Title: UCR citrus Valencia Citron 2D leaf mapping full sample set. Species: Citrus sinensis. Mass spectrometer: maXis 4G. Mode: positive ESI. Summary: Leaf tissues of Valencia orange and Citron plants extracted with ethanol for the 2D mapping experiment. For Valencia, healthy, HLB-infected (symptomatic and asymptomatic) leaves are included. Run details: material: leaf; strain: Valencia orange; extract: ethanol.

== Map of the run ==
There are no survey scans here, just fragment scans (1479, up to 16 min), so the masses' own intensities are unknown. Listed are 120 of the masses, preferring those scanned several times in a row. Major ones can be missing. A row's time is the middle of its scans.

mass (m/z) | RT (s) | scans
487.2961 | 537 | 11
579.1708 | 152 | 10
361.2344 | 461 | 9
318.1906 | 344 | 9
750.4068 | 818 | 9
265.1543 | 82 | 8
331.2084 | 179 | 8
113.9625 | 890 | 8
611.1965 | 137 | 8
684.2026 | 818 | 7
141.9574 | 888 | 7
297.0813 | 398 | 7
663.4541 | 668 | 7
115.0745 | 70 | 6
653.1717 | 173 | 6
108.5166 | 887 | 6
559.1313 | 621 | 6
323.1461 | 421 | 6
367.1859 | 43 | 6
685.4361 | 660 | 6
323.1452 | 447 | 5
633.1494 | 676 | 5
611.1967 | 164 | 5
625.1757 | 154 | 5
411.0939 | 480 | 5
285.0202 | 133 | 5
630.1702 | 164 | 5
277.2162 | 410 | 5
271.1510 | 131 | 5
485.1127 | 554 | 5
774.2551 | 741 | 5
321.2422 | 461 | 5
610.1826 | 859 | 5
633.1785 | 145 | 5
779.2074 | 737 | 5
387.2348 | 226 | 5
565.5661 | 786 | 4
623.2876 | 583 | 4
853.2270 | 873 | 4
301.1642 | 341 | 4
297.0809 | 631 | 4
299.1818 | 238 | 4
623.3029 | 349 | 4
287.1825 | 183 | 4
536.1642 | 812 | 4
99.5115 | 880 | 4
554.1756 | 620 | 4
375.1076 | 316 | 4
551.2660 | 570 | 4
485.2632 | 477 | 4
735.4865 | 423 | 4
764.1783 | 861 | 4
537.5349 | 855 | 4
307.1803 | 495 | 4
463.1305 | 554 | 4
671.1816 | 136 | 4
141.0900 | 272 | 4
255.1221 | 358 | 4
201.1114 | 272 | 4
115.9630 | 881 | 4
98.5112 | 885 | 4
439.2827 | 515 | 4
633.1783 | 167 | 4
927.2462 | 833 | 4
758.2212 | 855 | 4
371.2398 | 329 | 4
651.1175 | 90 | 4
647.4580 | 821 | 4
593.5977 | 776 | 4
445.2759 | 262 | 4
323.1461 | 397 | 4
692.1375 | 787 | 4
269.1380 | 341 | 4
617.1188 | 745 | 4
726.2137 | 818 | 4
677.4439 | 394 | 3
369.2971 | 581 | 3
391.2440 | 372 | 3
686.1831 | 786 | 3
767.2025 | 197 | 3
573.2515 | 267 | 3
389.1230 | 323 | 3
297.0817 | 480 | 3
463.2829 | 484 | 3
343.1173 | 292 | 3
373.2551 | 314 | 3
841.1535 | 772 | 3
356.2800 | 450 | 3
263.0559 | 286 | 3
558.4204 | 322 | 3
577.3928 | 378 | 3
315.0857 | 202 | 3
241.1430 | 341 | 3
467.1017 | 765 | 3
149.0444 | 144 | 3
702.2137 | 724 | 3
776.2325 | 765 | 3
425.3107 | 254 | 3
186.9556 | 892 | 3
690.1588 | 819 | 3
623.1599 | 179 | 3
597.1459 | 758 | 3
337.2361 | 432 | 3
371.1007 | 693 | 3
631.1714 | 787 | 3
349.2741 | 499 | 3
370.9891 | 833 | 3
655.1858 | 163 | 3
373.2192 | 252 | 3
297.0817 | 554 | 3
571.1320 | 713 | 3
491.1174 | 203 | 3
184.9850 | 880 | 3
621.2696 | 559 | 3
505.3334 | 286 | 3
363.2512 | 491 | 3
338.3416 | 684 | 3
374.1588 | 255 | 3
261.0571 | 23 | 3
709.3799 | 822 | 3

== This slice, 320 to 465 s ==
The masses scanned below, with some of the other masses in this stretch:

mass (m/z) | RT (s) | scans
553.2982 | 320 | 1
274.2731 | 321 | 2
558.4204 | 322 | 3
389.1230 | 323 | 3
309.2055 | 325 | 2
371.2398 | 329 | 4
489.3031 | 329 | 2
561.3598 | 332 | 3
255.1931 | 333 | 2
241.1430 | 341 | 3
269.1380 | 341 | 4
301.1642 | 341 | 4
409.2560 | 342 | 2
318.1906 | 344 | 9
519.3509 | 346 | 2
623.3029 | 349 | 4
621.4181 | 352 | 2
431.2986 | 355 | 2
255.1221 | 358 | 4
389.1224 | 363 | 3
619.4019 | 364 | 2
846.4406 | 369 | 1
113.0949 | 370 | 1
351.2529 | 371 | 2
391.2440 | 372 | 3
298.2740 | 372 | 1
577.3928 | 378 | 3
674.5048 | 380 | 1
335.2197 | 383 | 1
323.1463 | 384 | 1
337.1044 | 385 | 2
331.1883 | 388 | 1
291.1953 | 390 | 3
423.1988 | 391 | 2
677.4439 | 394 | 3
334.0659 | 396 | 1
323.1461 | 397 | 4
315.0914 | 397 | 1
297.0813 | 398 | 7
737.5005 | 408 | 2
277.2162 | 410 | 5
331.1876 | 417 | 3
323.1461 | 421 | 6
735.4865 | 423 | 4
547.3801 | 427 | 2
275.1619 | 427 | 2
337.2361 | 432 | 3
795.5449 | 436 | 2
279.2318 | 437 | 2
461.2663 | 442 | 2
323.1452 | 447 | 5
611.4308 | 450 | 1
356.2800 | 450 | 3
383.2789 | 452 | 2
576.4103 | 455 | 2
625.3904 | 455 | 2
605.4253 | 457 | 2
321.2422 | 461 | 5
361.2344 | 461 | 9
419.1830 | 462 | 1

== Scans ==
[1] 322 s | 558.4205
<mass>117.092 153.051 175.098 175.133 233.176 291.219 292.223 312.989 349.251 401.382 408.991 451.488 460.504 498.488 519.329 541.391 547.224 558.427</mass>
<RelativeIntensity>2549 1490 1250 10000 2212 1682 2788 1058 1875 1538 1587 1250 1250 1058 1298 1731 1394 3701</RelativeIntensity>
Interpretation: Ion formula C27H60NO10+; adduct and structure open. This ion alone may not settle the call.
Assigned peaks: m/z 117.092 C6H13O2+; m/z 175.133 C9H19O3+; m/z 541.391 C27H57O10+ loss of NH3

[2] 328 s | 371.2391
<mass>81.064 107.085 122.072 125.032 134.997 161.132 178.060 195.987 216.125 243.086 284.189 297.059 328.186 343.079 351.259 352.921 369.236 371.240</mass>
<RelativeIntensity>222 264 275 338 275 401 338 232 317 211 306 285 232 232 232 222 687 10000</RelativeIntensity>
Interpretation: No annotation.

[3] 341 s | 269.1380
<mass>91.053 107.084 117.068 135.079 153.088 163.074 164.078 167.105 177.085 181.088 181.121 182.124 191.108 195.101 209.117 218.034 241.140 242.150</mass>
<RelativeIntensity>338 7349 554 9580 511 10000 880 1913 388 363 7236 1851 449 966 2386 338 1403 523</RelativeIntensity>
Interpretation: Ion formula C14H21O5+; adduct and structure open.
Assigned peaks: m/z 107.084 C8H11+; m/z 135.079 C9H11O+; m/z 163.074 C10H11O2+; m/z 167.105 C10H15O2+; m/z 181.121 C11H17O2+ loss of C3H4O3; m/z 195.101 C11H15O3+ loss of C3H6O2; m/z 209.117 C12H17O3+ loss of C2H4O2

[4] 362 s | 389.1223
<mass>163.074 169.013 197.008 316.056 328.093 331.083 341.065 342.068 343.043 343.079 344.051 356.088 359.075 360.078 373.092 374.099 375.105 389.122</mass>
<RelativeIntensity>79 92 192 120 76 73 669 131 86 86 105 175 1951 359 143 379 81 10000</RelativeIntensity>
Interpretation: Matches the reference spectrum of 5-Demethylnobiletin. Formula C20H20O8, ion [M+H]+, structure COc1ccc(-c2cc(=O)c3c(O)c(OC)c(OC)c(OC)c3o2)cc1OC.
Assigned peaks: m/z 163.074 C10H11O2+; m/z 169.013 C7H5O5+; m/z 197.008 C8H5O6+; m/z 331.083 C17H15O7+ loss of C3H6O; m/z 341.065 C18H13O7+; m/z 343.079 C18H15O7+ loss of C2H6O; m/z 359.075 C18H15O8+ loss of C2H6; m/z 373.092 C19H17O8+ loss of CH4; m/z 389.122 C20H21O8+ (precursor)

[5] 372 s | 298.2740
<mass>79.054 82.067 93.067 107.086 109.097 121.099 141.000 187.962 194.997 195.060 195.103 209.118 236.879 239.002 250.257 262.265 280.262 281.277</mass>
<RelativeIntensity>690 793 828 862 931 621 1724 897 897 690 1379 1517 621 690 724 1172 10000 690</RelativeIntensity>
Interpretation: Ion formula C18H36NO2+; adduct and structure open.
Assigned peaks: m/z 79.054 C6H7+; m/z 107.086 C8H11+; m/z 280.262 C18H34NO+ loss of H2O

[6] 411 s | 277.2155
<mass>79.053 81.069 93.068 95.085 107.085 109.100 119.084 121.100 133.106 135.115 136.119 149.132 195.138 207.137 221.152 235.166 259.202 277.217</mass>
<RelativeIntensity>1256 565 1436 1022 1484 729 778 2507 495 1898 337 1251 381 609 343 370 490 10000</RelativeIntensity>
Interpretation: Ion formula C18H29O2+; adduct and structure open. Class: Fatty Acyls.
Assigned peaks: m/z 79.053 C6H7+; m/z 81.069 C6H9+; m/z 95.085 C7H11+; m/z 107.085 C8H11+; m/z 109.100 C8H13+; m/z 121.100 C9H13+; m/z 135.115 C10H15+; m/z 149.132 C11H17+; m/z 195.138 C12H19O2+ loss of C6H10; m/z 207.137 C13H19O2+ loss of C5H10; m/z 221.152 C14H21O2+ loss of C4H8; m/z 277.217 C18H29O2+ (precursor)

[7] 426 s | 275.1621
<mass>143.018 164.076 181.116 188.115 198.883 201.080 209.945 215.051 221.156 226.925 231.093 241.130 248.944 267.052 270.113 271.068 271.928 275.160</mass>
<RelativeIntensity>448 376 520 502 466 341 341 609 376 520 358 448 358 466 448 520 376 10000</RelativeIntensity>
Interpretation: Ion formula C15H24NaO3+; adduct and structure open. This ion alone may not settle the call.

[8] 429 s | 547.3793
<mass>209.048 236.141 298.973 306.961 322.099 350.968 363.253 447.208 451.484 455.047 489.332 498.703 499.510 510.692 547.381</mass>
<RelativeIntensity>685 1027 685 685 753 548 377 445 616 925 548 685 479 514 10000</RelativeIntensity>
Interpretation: Ion formula probably C27H56NaO9+. This ion alone may not settle the call.

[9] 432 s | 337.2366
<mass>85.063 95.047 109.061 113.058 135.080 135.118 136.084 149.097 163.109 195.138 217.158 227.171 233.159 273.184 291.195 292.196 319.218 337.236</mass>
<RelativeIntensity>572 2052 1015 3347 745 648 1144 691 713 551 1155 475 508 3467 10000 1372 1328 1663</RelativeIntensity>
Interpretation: Ion C20H33O4+, likely [M+H]+ of C20H32O4; structure open.
Assigned peaks: m/z 113.058 C6H9O2+; m/z 135.080 C9H11O+; m/z 195.138 C12H19O2+; m/z 217.158 C15H21O+; m/z 273.184 C18H25O2+; m/z 291.195 C18H27O3+ loss of C2H6O; m/z 337.236 C20H33O4+ (precursor)

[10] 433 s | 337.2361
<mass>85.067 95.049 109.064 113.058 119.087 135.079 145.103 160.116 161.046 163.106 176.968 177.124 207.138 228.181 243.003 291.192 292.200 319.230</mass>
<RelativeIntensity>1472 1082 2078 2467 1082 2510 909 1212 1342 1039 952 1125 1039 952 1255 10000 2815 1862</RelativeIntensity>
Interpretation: Ion formula C20H33O4+; adduct and structure open. This scan alone may not settle the call. Much of the strong signal is not assigned to this ion.

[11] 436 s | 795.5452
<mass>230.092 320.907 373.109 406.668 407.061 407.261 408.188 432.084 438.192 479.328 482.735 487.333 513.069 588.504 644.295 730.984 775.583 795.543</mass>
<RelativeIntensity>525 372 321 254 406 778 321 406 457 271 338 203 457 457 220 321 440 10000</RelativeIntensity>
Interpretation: Ion formula probably C39H80NaO14+. This ion alone may not settle the call.

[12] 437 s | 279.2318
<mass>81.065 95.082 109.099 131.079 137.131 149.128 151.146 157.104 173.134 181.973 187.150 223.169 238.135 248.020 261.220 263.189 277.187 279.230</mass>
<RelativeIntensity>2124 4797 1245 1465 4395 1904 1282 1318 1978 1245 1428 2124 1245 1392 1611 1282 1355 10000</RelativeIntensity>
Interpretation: Ion formula C18H31O2+; adduct and structure open. Much of the strong signal is not assigned to this ion.

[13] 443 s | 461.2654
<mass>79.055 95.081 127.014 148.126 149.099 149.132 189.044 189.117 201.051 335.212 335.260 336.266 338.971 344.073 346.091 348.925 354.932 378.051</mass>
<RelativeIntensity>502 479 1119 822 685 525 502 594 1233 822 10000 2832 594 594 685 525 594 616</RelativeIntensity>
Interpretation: Ion formula probably C23H42O7P+.

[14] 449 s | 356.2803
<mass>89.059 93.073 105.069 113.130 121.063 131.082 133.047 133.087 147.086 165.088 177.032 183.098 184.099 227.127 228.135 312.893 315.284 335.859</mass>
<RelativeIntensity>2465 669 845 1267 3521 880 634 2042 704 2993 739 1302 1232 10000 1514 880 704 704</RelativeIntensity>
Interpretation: Ion formula probably C20H38NO4+. This scan alone may not settle the call.
Assigned peaks: m/z 105.069 C8H9+; m/z 227.127 C12H19O4+

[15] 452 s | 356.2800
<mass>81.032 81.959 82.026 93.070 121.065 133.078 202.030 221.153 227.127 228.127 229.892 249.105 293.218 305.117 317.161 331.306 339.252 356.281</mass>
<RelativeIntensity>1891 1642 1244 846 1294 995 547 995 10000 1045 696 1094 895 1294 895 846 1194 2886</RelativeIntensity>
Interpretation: Ion formula probably C20H38NO4+.
Assigned peaks: m/z 93.070 C7H9+; m/z 121.065 C8H9O+; m/z 227.127 C12H19O4+; m/z 339.252 C20H35O4+ loss of NH3; m/z 356.281 C20H38NO4+ (precursor)

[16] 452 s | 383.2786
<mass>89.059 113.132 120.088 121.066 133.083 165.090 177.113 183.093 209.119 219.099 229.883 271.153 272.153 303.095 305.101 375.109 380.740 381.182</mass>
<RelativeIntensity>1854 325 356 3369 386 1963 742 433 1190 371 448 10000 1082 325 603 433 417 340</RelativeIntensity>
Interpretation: Tentatively Triton X-45(n=4), CC(C)(C)CC(C)(C)c1ccc(OCCOCCOCCOCCO)cc1 (C22H38O5, [M+H]+).
Assigned peaks: m/z 121.066 C8H9O+; m/z 165.090 C10H13O2+; m/z 271.153 C14H23O5+
Chance of each structure for C22H38O5 [M+H]+: Triton X-45(n=4), CC(C)(C)CC(C)(C)c1ccc(OCCOCCOCCOCCO)cc1: 64%; other: 36%

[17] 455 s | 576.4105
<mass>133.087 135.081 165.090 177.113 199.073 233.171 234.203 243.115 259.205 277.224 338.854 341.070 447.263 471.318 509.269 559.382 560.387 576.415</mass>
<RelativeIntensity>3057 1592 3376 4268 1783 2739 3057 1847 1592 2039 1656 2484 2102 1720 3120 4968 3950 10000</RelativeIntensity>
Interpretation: Mass differences fit NH3 to 559.382.

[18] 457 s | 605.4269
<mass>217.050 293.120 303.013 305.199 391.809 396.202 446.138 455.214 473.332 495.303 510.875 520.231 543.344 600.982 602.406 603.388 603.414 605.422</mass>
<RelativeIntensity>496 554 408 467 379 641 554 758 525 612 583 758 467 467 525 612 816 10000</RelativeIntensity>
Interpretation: Ion formula probably C30H62NaO10+. This scan alone may not settle the call.

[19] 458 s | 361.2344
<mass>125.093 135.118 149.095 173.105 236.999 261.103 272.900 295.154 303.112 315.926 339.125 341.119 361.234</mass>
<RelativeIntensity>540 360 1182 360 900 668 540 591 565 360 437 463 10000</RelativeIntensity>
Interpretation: Ion formula probably C20H34NaO4+. This scan alone may not settle the call.

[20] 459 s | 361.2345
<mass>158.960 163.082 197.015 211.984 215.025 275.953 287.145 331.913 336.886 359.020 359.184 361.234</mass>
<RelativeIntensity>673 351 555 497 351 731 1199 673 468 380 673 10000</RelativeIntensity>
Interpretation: Ion formula probably C20H34NaO4+. This scan alone may not settle the call.

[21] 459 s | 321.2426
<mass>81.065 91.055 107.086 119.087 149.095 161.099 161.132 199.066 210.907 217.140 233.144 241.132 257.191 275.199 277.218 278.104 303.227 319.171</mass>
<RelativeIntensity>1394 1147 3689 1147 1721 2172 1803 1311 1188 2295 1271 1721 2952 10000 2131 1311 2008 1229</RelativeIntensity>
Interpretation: Ion formula C20H33O3+; adduct and structure open.

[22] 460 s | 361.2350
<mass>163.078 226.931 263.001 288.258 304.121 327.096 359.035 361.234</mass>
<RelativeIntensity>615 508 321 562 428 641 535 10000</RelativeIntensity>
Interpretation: Ion formula probably C20H34NaO4+. This scan alone may not settle the call.

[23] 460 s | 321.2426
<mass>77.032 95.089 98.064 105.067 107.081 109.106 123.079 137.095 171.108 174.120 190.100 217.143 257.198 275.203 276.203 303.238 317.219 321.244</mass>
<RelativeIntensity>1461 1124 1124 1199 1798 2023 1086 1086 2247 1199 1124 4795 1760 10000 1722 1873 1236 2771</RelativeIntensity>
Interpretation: Ion formula probably C20H33O3+. Much of the strong signal is not assigned to this ion.

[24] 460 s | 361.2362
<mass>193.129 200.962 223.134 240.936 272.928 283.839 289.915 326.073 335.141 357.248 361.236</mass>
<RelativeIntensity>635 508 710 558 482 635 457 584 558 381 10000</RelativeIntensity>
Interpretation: Ion formula probably C20H34NaO4+. This scan alone may not settle the call.

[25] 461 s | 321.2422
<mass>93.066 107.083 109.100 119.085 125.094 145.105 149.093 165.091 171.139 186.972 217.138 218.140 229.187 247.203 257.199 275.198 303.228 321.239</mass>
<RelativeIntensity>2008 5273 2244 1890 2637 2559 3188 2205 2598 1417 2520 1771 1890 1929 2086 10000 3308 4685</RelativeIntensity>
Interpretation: Ion formula C20H33O3+; adduct and structure open. Much of the strong signal is not assigned to this ion.

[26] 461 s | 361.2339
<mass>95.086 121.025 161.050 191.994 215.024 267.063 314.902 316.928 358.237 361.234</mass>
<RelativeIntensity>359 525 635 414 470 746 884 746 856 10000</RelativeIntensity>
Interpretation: Ion formula probably C20H34NaO4+. This scan alone may not settle the call.

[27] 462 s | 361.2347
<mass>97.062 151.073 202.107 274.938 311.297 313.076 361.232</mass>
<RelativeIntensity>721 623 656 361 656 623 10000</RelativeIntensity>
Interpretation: Ion formula probably C20H34NaO4+. This scan alone may not settle the call.

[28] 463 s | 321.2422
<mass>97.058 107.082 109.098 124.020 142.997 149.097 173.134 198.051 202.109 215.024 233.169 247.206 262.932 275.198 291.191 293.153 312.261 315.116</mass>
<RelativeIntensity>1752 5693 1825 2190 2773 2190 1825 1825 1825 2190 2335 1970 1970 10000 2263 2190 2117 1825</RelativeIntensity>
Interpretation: Ion formula C20H33O3+; adduct and structure open. Much of the strong signal is not assigned to this ion.

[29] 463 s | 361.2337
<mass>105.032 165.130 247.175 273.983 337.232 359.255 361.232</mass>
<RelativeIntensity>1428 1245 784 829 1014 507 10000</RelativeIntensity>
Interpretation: Ion formula probably C20H34NaO4+. This scan alone may not settle the call.

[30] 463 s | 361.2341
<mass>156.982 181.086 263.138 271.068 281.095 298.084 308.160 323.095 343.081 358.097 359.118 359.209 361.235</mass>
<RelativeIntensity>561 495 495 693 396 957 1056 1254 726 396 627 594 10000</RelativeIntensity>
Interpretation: Ion formula probably C20H34NaO4+. This scan alone may not settle the call.

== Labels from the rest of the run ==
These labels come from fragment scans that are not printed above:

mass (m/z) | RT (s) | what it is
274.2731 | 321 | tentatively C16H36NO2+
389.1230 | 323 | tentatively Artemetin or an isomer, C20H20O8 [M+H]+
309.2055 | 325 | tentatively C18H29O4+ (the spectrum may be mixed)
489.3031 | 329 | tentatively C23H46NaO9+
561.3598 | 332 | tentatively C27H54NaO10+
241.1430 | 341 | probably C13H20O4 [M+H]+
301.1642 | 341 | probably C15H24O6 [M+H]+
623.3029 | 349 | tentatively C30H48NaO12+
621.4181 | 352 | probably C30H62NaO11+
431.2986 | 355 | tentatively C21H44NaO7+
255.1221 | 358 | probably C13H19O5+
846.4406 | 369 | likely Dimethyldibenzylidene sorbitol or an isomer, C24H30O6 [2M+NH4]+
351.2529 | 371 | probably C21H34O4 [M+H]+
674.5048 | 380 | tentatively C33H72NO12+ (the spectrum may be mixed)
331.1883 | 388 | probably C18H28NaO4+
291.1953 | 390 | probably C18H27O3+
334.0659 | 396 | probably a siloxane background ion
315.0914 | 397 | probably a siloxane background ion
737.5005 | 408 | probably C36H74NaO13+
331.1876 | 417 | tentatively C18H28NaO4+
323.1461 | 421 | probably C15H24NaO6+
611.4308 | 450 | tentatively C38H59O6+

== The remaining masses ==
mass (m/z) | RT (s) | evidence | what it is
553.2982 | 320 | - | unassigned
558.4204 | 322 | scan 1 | probably C27H60NO10+
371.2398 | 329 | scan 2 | unassigned
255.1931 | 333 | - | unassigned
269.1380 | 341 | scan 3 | C14H21O5+
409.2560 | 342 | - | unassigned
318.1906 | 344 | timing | probably [M+NH4]+ of the molecule that gives 301.1642 (C15H24O6)
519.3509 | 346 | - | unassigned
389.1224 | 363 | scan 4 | putatively 5-Demethylnobiletin, C20H20O8 [M+H]+
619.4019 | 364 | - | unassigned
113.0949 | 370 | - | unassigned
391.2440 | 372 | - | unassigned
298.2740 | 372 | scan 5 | C18H36NO2+
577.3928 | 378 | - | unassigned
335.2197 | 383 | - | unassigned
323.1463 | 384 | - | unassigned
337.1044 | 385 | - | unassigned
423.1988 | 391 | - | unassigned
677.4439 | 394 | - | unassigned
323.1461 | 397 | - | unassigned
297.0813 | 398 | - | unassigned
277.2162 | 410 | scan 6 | C18H29O2+
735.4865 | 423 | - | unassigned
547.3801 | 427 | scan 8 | tentatively C27H56NaO9+
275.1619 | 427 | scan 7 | probably C15H24NaO3+
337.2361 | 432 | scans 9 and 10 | probably C20H32O4 [M+H]+
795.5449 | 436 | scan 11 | tentatively C39H80NaO14+
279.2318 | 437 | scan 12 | probably C18H31O2+ (the spectrum may be mixed)
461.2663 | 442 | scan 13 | tentatively C23H42O7P+
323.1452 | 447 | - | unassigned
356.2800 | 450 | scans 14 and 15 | tentatively C20H38NO4+
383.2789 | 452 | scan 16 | tentatively Triton X-45(n=4), C22H38O5 [M+H]+, usually a lab contaminant
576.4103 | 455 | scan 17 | unassigned
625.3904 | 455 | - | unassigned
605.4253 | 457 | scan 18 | tentatively C30H62NaO10+
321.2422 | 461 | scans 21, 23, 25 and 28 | probably C20H33O3+
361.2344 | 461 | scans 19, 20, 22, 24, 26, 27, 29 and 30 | tentatively C20H34NaO4+
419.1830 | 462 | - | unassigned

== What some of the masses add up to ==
- At 341 s, 2 masses probably come from one molecule, C15H24O6: 301.1642 [M+H]+ and 318.1906 [M+NH4]+.